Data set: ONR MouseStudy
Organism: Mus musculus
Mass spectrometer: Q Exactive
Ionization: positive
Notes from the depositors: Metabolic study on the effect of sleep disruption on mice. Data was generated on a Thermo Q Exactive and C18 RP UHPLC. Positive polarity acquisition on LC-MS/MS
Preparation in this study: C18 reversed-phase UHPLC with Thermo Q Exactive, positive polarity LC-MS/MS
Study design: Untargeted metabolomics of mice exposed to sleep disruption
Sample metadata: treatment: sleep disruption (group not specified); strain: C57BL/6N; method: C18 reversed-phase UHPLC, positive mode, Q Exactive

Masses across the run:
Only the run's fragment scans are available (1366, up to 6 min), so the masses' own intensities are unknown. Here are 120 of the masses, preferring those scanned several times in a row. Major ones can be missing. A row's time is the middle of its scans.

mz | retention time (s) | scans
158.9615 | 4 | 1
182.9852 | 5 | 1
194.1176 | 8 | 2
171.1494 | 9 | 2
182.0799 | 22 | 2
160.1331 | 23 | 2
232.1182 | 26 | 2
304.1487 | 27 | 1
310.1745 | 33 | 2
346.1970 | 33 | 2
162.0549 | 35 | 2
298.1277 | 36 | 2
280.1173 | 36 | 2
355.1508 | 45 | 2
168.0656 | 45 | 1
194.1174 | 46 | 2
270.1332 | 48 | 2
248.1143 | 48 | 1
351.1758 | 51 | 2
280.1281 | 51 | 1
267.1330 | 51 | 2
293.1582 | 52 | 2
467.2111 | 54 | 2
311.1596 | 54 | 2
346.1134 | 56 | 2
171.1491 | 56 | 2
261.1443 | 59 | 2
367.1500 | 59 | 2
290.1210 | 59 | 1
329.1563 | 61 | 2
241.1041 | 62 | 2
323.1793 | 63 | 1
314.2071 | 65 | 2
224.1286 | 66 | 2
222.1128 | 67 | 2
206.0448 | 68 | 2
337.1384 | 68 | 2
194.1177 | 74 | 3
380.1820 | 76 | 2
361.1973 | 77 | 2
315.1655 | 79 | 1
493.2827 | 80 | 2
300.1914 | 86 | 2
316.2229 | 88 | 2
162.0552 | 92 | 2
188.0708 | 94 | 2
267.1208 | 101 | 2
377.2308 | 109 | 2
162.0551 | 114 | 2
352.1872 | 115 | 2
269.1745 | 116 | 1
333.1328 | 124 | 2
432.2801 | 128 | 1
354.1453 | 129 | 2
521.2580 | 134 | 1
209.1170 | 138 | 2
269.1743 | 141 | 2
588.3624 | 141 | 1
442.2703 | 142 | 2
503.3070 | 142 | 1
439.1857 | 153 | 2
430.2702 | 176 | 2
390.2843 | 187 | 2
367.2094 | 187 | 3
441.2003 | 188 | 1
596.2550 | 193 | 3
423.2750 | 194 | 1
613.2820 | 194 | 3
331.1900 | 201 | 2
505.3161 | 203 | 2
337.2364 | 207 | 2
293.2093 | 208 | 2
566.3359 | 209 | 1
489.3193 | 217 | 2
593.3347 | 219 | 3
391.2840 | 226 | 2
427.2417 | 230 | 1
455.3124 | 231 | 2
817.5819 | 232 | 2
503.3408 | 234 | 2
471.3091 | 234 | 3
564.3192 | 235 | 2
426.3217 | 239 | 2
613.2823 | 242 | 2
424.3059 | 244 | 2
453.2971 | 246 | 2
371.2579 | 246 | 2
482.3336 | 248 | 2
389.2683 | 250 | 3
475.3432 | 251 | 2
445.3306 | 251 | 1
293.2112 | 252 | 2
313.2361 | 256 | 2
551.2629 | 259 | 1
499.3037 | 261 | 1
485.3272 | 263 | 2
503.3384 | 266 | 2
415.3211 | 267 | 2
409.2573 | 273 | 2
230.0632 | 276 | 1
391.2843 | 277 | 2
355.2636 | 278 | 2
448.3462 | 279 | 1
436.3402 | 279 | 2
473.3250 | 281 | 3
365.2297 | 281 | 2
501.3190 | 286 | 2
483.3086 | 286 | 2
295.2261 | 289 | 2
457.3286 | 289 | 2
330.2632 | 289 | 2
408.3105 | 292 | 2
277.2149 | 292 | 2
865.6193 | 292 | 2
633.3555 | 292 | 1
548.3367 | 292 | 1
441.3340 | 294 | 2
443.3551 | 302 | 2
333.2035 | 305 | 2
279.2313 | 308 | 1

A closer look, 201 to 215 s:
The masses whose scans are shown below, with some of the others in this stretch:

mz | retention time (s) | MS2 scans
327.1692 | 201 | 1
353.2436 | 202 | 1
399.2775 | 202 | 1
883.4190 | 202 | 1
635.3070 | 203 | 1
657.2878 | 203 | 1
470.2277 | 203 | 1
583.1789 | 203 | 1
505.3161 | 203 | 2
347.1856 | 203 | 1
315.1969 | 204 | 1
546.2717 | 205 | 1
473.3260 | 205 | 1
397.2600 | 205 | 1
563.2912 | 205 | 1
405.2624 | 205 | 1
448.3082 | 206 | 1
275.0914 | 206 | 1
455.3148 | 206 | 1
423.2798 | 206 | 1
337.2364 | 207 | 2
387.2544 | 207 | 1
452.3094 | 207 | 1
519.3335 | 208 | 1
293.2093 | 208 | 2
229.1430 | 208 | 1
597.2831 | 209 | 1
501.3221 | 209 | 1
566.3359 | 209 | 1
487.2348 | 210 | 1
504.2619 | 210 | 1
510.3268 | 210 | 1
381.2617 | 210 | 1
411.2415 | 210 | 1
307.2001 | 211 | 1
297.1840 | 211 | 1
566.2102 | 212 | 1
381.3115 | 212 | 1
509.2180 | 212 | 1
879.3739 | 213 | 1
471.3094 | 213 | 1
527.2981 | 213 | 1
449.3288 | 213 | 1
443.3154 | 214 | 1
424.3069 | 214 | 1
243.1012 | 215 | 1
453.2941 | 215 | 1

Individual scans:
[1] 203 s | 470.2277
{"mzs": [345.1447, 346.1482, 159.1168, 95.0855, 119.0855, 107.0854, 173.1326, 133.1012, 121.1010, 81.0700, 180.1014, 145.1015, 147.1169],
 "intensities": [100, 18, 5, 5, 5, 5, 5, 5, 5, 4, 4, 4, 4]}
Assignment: By mass alone: 159.1168 C12H15+. Ranked ion formulas (unconfirmed): C25H32N3O6+ 0.42.

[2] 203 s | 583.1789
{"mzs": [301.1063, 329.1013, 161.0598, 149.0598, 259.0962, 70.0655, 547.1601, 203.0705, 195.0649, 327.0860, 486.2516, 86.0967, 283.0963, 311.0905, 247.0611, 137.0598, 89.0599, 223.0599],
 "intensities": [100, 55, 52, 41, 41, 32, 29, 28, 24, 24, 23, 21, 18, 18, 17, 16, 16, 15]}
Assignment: Losses from the precursor: 2 H2O to 547.1601. By mass alone: 89.0599 C4H9O2+, 86.0967 C5H12N+, 70.0655 C4H8N+. Commonly read as 89.0599 (polyethylene glycol unit), 86.0967 (leucine or isoleucine immonium), 70.0655 (proline immonium), though other structures fit. Ranked ion formulas (unconfirmed): C29H26F3N4O6+ 0.22.

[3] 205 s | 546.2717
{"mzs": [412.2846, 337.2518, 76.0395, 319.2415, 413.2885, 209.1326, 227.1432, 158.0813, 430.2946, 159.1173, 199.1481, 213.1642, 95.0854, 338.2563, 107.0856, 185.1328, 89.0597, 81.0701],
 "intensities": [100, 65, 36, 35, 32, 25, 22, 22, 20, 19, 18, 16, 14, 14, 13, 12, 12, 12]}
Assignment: Ion formula C26H44NO9S+; adduct and structure open. (p = 0.99). Class: Steroids and steroid derivatives.
Peaks: 76.0395 C2H6NO2+ | 81.0701 C6H9+ | 89.0597 C4H9O2+ | 95.0854 C7H11+ | 107.0856 C8H11+ | 158.0813 C7H12NO3+ | 159.1173 C12H15+ | 185.1328 C14H17+ | 199.1481 C15H19+ | 209.1326 C16H17+ | 213.1642 C16H21+ | 227.1432 C16H19O+ | 319.2415 C24H31+ | 337.2518 C24H33O+

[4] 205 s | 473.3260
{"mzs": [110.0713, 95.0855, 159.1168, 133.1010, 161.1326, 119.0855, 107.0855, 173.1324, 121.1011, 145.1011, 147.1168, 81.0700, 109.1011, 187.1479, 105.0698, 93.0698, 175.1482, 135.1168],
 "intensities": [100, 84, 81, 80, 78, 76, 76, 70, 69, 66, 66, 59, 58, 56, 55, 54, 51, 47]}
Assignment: Ion formula C29H45O5+; adduct and structure open. (p = 1.00).
Peaks: 81.0700 C6H9+ | 93.0698 C7H9+ | 95.0855 C7H11+ | 105.0698 C8H9+ | 107.0855 C8H11+ | 109.1011 C8H13+ | 119.0855 C9H11+ | 135.1168 C10H15+ | 145.1011 C11H13+ | 147.1168 C11H15+ | 159.1168 C12H15+ | 161.1326 C12H17+ | 173.1324 C13H17+ | 175.1482 C13H19+ | 187.1479 C14H19+

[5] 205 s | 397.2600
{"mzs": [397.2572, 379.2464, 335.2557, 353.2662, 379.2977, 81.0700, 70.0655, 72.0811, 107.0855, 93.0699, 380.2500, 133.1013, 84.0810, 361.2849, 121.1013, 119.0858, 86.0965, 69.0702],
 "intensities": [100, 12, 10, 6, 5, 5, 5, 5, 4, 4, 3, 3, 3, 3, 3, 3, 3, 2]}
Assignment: Losses from the precursor: HCl to 361.2849. By mass alone: 119.0858 C9H11+, 107.0855 C8H11+, 93.0699 C7H9+, 86.0965 C5H12N+, 84.0810 C5H10N+, 81.0700 C6H9+, 72.0811 C4H10N+, 70.0655 C4H8N+, 69.0702 C5H9+. Commonly read as 86.0965 (leucine or isoleucine immonium), 84.0810 (lysine or pipecolate immonium), 70.0655 (proline immonium), though other structures fit.

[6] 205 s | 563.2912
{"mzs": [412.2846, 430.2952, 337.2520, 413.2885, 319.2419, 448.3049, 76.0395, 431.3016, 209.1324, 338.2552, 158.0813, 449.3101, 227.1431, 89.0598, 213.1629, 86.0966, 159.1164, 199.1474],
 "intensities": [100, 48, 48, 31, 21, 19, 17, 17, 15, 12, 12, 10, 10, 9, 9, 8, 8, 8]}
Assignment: By mass alone: 159.1164 C12H15+, 158.0813 C7H12NO3+, 89.0598 C4H9O2+, 86.0966 C5H12N+, 76.0395 C2H6NO2+.

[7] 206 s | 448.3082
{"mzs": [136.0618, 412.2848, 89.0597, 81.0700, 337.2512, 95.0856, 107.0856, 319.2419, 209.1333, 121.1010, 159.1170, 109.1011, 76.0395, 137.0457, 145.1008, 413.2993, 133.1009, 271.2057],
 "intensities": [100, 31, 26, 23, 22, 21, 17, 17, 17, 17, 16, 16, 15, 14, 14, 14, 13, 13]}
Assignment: Tentative composition C26H42NO5+. A better scan would help confirm this. (p = 0.54).
Peaks: 76.0395 C2H6NO2+ | 81.0700 C6H9+ | 95.0856 C7H11+ | 107.0856 C8H11+ | 109.1011 C8H13+ | 145.1008 C11H13+ | 159.1170 C12H15+ | 209.1333 C16H17+ | 271.2057 C19H27O+ | 319.2419 C24H31+ | 337.2512 C24H33O+ | 412.2848 C26H38NO3+ loss of 2 H2O
Possible structures for C26H43NO6 [M+H-H2O]+ (probability): glycocholic acid, CC(CCC(=O)NCC(=O)O)C1CCC2C3C(O)CC4CC(O)CCC4(C)C3CC(O)C12C 28% | something else 72%

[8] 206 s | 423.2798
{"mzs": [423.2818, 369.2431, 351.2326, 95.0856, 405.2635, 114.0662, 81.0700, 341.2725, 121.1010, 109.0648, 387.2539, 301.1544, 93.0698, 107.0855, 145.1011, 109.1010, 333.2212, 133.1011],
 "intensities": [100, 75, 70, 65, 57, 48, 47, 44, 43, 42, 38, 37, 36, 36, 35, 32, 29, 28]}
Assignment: By mass alone: 145.1011 C11H13+, 109.1010 C8H13+, 109.0648 C7H9O+, 107.0855 C8H11+, 95.0856 C7H11+, 93.0698 C7H9+, 81.0700 C6H9+.

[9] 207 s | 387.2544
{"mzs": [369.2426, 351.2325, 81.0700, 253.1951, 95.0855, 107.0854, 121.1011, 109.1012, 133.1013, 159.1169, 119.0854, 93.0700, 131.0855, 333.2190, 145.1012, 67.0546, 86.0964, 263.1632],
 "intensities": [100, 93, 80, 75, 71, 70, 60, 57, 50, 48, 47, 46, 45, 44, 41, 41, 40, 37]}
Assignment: Losses from the precursor: 2 H2O to 351.2325. By mass alone: 159.1169 C12H15+, 145.1012 C11H13+, 131.0855 C10H11+, 119.0854 C9H11+, 109.1012 C8H13+, 107.0854 C8H11+, 95.0855 C7H11+, 93.0700 C7H9+, 86.0964 C5H12N+, 81.0700 C6H9+, 67.0546 C5H7+. Commonly read as 86.0964 (leucine or isoleucine immonium), though other structures fit.

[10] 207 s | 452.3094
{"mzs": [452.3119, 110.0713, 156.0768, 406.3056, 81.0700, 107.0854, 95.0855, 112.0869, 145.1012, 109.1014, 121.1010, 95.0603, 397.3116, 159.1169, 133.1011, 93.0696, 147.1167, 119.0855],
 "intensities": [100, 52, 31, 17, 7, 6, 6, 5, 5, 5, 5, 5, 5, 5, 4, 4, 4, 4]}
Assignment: C24H42N3O5+; most likely C24H41N3O5 as [M+H]+. No structure assigned. A better scan would help confirm this. (p = 0.81).
Peaks: 81.0700 C6H9+ | 93.0696 C7H9+ | 95.0603 C5H7N2+ | 95.0855 C7H11+ | 107.0854 C8H11+ | 109.1014 C8H13+ | 110.0713 C5H8N3+ | 112.0869 C5H10N3+ | 119.0855 C9H11+ | 145.1012 C11H13+ | 147.1167 C11H15+ | 156.0768 C6H10N3O2+ | 159.1169 C12H15+ | 406.3056 C23H40N3O3+ loss of CH2O2 | 452.3119 C24H42N3O5+ (precursor)
Possible structures for C24H41N3O5 [M+H]+ (probability): O=C(O)CCCCCCCCCCCCCCCCC(=O)NC(Cc1cnc[nH]1)C(=O)O (in silico) 11% | O=C(CCCCCCCC1OC1CCCCCCCCO)NC(Cc1cnc[nH]1)C(=O)O (in silico) 6% | something else 83%

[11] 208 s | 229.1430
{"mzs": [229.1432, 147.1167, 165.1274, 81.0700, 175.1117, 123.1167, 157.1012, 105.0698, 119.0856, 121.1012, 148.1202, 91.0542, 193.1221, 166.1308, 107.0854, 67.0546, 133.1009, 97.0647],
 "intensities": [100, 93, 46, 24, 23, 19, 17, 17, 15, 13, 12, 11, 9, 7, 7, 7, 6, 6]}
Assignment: Likely the lipid FA 12:2;O2 (C12H20O4, [M+H]+). (p = 0.77).
Peaks: 67.0546 C5H7+ | 81.0700 C6H9+ | 91.0542 C7H7+ | 97.0647 C6H9O+ | 105.0698 C8H9+ | 107.0854 C8H11+ | 119.0856 C9H11+ | 123.1167 C9H15+ | 147.1167 C11H15+ | 157.1012 C12H13+ | 165.1274 C11H17O+ loss of CH2O2 + H2O | 175.1117 C12H15O+ loss of 3 H2O | 193.1221 C12H17O2+ loss of 2 H2O | 229.1432 C12H21O4+ (precursor)

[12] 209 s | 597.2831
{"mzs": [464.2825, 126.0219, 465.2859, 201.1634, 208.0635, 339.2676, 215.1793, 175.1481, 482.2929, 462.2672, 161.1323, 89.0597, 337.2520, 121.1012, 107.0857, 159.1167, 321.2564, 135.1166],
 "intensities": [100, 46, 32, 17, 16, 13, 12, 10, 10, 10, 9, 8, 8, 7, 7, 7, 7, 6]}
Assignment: Likely Taurochenodeoxycholic acid 3-sulfate, CC(CCC(=O)NCCS(=O)(=O)O)C1CCC2C3C(O)CC4CC(OS(=O)(=O)O)CCC4(C)C3CCC12C or a close isomer (C26H45NO9S2, [M+NH4]+). (p = 0.89). Class: Steroids and steroid derivatives.
Peaks: 89.0597 C4H9O2+ | 107.0857 C8H11+ | 126.0219 C2H8NO3S+ | 135.1166 C10H15+ | 159.1167 C12H15+ | 161.1323 C12H17+ | 175.1481 C13H19+ | 201.1634 C15H21+ | 208.0635 C7H14NO4S+ | 215.1793 C16H23+ | 339.2676 C24H35O+ | 462.2672 C22H40NO9+
Possible structures for C26H45NO9S2 [M+NH4]+ (probability): Taurochenodeoxycholic acid 3-sulfate, CC(CCC(=O)NCCS(=O)(=O)O)C1CCC2C3C(O)CC4CC(OS(=O)(=O)O)CCC4(C)C3CCC12C 38% | Taurochenodeoxycholic acid 7-sulfate, CC(CCC(=O)NCCS(=O)(=O)O)C1CCC2C3C(OS(=O)(=O)O)CC4CC(O)CCC4(C)C3CCC12C 12% | taurodeoxycholic acid 3-sulfate, CC(CCC(=O)NCCS(=O)(=O)O)C1CCC2C3CCC4CC(OS(=O)(=O)O)CCC4(C)C3CC(O)C12C 9% | something else 41%

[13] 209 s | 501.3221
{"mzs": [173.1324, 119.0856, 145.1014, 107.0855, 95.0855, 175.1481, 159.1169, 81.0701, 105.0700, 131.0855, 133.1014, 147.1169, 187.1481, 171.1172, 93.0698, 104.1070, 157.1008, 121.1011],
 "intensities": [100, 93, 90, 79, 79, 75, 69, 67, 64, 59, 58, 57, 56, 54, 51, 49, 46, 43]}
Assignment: By mass alone: 173.1324 C13H17+, 171.1172 C13H15+, 159.1169 C12H15+, 157.1008 C12H13+, 147.1169 C11H15+, 145.1014 C11H13+, 131.0855 C10H11+, 119.0856 C9H11+, 107.0855 C8H11+, 105.0700 C8H9+, 104.1070 C5H14NO+, 95.0855 C7H11+, 93.0698 C7H9+, 81.0701 C6H9+. Commonly read as 104.1070 (choline), though other structures fit.

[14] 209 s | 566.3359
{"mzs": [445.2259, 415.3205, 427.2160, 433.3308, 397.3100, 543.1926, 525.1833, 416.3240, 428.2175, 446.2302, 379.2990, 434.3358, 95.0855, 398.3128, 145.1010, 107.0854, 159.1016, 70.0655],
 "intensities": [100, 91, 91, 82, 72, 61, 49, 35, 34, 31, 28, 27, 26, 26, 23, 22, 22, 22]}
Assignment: Tentative composition C27H52NO9S+.

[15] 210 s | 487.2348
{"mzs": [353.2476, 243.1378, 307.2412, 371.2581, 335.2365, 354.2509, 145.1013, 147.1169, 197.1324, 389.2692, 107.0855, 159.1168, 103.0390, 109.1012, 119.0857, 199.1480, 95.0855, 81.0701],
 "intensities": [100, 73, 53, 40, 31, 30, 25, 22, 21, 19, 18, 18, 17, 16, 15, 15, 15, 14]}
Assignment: C24H39O8S+; most likely C24H38O8S as [M+H]+. No structure assigned. (p = 0.93).
Peaks: 81.0701 C6H9+ | 95.0855 C7H11+ | 103.0390 C4H7O3+ | 107.0855 C8H11+ | 109.1012 C8H13+ | 119.0857 C9H11+ | 145.1013 C11H13+ | 147.1169 C11H15+ | 159.1168 C12H15+ | 197.1324 C15H17+ | 199.1480 C15H19+ | 243.1378 C16H19O2+ | 307.2412 C23H31+ | 389.2692 C24H37O4+ loss of H2O4S

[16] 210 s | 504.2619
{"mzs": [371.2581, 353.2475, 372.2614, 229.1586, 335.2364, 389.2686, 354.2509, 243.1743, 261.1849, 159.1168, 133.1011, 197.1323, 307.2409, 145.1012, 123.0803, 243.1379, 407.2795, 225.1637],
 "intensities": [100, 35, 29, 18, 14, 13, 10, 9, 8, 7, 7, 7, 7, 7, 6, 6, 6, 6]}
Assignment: Elutes with scan 15, and the two masses fit one molecule, C24H38O8S, as [M+H]+ there and [M+NH4]+ here. So this ion is probably C24H42NO8S+.

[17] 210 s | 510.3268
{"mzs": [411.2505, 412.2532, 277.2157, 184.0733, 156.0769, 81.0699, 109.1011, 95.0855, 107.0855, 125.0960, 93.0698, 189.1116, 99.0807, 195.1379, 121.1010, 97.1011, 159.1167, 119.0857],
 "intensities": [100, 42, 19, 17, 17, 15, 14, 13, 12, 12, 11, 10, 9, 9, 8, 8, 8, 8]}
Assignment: Ion formula C24H48NO10+; adduct and structure open. A better scan would help confirm this. (p = 0.93).
Peaks: 81.0699 C6H9+ | 93.0698 C7H9+ | 95.0855 C7H11+ | 97.1011 C7H13+ | 99.0807 C6H11O+ | 107.0855 C8H11+ | 109.1011 C8H13+ | 119.0857 C9H11+ | 125.0960 C8H13O+ | 159.1167 C12H15+ | 189.1116 C9H17O4+ | 195.1379 C12H19O2+ | 277.2157 C18H29O2+

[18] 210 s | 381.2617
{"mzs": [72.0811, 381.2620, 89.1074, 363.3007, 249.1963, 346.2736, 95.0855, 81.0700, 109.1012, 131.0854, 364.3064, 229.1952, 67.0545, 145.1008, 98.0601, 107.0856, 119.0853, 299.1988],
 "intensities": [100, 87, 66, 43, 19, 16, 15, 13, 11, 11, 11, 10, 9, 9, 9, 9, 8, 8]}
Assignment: Tentative composition C22H37O5+. A better scan would help confirm this. Much of the strong signal is not assigned to this ion.

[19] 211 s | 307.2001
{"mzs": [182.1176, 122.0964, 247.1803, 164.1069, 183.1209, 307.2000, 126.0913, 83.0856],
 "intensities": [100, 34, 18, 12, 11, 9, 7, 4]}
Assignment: Tentative composition C17H27N2O3+. (p = 0.51).
Peaks: 83.0856 C6H11+ | 122.0964 C8H12N+ | 126.0913 C7H12NO+ | 164.1069 C10H14NO+ | 182.1176 C10H16NO2+ | 247.1803 C15H23N2O+ loss of C2H4O2 | 307.2000 C17H27N2O3+ (precursor)

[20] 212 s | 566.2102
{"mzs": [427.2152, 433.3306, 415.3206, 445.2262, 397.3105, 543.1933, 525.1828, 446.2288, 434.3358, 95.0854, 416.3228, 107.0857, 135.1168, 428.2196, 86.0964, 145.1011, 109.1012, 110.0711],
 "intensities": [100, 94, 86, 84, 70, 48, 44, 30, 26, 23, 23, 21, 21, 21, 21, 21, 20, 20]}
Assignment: By mass alone: 145.1011 C11H13+, 135.1168 C10H15+, 110.0711 C5H8N3+, 109.1012 C8H13+, 107.0857 C8H11+, 95.0854 C7H11+, 86.0964 C5H12N+. Commonly read as 110.0711 (histidine immonium), 86.0964 (leucine or isoleucine immonium), though other structures fit.

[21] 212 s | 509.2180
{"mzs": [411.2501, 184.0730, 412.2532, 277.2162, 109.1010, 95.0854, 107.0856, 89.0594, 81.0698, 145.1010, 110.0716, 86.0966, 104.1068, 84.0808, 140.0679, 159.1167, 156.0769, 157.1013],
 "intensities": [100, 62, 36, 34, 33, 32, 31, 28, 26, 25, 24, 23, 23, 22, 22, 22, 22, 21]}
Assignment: Appears at about the same time as scan 15, and together they fit one molecule, C24H38O8S, as [M+H]+ there and [M+Na]+ here. Without that clue: By mass alone: 159.1167 C12H15+, 157.1013 C12H13+, 145.1010 C11H13+, 109.1010 C8H13+, 107.0856 C8H11+, 104.1068 C5H14NO+, 95.0854 C7H11+, 89.0594 C4H9O2+, 86.0966 C5H12N+, 84.0808 C5H10N+, 81.0698 C6H9+. Commonly read as 104.1068 (choline), 89.0594 (polyethylene glycol unit), 84.0808 (lysine or pipecolate immonium), though other structures fit.

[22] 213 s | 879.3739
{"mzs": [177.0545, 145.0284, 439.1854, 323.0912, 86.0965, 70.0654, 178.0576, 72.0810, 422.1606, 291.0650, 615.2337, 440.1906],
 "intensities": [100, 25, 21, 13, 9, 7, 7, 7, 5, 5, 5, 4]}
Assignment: By mass alone: 86.0965 C5H12N+, 72.0810 C4H10N+, 70.0654 C4H8N+.

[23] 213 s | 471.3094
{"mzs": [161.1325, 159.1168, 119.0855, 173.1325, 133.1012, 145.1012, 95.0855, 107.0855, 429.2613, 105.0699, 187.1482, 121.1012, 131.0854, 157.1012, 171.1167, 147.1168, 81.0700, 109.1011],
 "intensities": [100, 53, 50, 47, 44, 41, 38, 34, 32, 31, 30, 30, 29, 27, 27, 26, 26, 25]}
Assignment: C29H43O5+; most likely C29H42O5 as [M+H]+. No structure assigned. (p = 0.86).
Peaks: 81.0700 C6H9+ | 95.0855 C7H11+ | 105.0699 C8H9+ | 107.0855 C8H11+ | 109.1011 C8H13+ | 119.0855 C9H11+ | 131.0854 C10H11+ | 145.1012 C11H13+ | 147.1168 C11H15+ | 157.1012 C12H13+ | 159.1168 C12H15+ | 161.1325 C12H17+ | 171.1167 C13H15+ | 173.1325 C13H17+ | 187.1482 C14H19+ | 429.2613 C26H37O5+ loss of C3H6

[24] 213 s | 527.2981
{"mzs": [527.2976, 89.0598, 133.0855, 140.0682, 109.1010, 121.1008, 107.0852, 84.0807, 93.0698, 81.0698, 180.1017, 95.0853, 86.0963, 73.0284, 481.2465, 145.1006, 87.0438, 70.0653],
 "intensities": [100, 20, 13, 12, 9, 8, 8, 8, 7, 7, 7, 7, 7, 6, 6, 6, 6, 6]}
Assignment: By mass alone: 145.1006 C11H13+, 109.1010 C8H13+, 107.0852 C8H11+, 95.0853 C7H11+, 93.0698 C7H9+, 89.0598 C4H9O2+, 87.0438 C4H7O2+, 86.0963 C5H12N+, 84.0807 C5H10N+, 81.0698 C6H9+, 73.0284 C3H5O2+, 70.0653 C4H8N+. Commonly read as 89.0598 (polyethylene glycol unit), 86.0963 (leucine or isoleucine immonium), 84.0807 (lysine or pipecolate immonium), though other structures fit.

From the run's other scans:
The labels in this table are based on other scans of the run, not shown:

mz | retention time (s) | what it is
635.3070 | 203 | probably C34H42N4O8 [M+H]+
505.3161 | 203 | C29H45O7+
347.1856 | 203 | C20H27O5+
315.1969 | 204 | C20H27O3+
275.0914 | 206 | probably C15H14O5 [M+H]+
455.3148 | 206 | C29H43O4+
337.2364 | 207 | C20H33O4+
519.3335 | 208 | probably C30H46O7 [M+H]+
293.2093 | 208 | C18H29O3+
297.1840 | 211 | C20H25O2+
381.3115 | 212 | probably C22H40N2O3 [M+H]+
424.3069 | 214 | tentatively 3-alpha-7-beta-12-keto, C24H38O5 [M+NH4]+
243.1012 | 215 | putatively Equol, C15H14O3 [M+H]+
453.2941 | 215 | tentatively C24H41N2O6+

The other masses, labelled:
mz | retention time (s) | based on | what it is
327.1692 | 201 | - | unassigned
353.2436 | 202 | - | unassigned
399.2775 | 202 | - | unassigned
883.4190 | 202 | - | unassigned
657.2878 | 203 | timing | probably [M+Na]+ of the molecule that gives 635.3070 (C34H42N4O8)
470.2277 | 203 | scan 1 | unassigned
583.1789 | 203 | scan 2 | unassigned
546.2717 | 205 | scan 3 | C26H44NO9S+
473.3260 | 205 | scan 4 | C29H45O5+
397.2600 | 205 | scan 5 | unassigned
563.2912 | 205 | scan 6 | unassigned
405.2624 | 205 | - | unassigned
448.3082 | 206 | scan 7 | tentatively C26H42NO5+
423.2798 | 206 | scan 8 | unassigned
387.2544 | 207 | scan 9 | unassigned
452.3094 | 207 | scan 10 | probably C24H41N3O5 [M+H]+
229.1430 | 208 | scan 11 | likely FA 12:2;O2, C12H20O4 [M+H]+
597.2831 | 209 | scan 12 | likely Taurochenodeoxycholic acid 3-sulfate or an isomer, C26H45NO9S2 [M+NH4]+
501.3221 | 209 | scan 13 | unassigned
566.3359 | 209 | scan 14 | tentatively C27H52NO9S+
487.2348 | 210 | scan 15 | probably C24H38O8S [M+H]+
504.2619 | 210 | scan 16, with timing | probably [M+NH4]+ of the molecule that gives 487.2348 (C24H38O8S)
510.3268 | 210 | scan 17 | probably C24H48NO10+
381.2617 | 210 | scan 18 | tentatively C22H37O5+ (the spectrum may be mixed)
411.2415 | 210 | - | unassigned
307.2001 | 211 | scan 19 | tentatively C17H27N2O3+
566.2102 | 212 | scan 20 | unassigned
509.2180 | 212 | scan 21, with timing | probably [M+Na]+ of the molecule that gives 487.2348 (C24H38O8S)
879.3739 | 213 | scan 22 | unassigned
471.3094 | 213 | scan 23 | probably C29H42O5 [M+H]+
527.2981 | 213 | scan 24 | unassigned
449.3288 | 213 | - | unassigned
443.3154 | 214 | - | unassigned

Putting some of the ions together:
- At 203 s, 2 masses probably come from one molecule, C34H42N4O8: 635.3070 [M+H]+ and 657.2878 [M+Na]+.
- At 210 s, 3 masses probably come from one molecule, C24H38O8S: 487.2348 [M+H]+, 509.2180 [M+Na]+ and 504.2619 [M+NH4]+.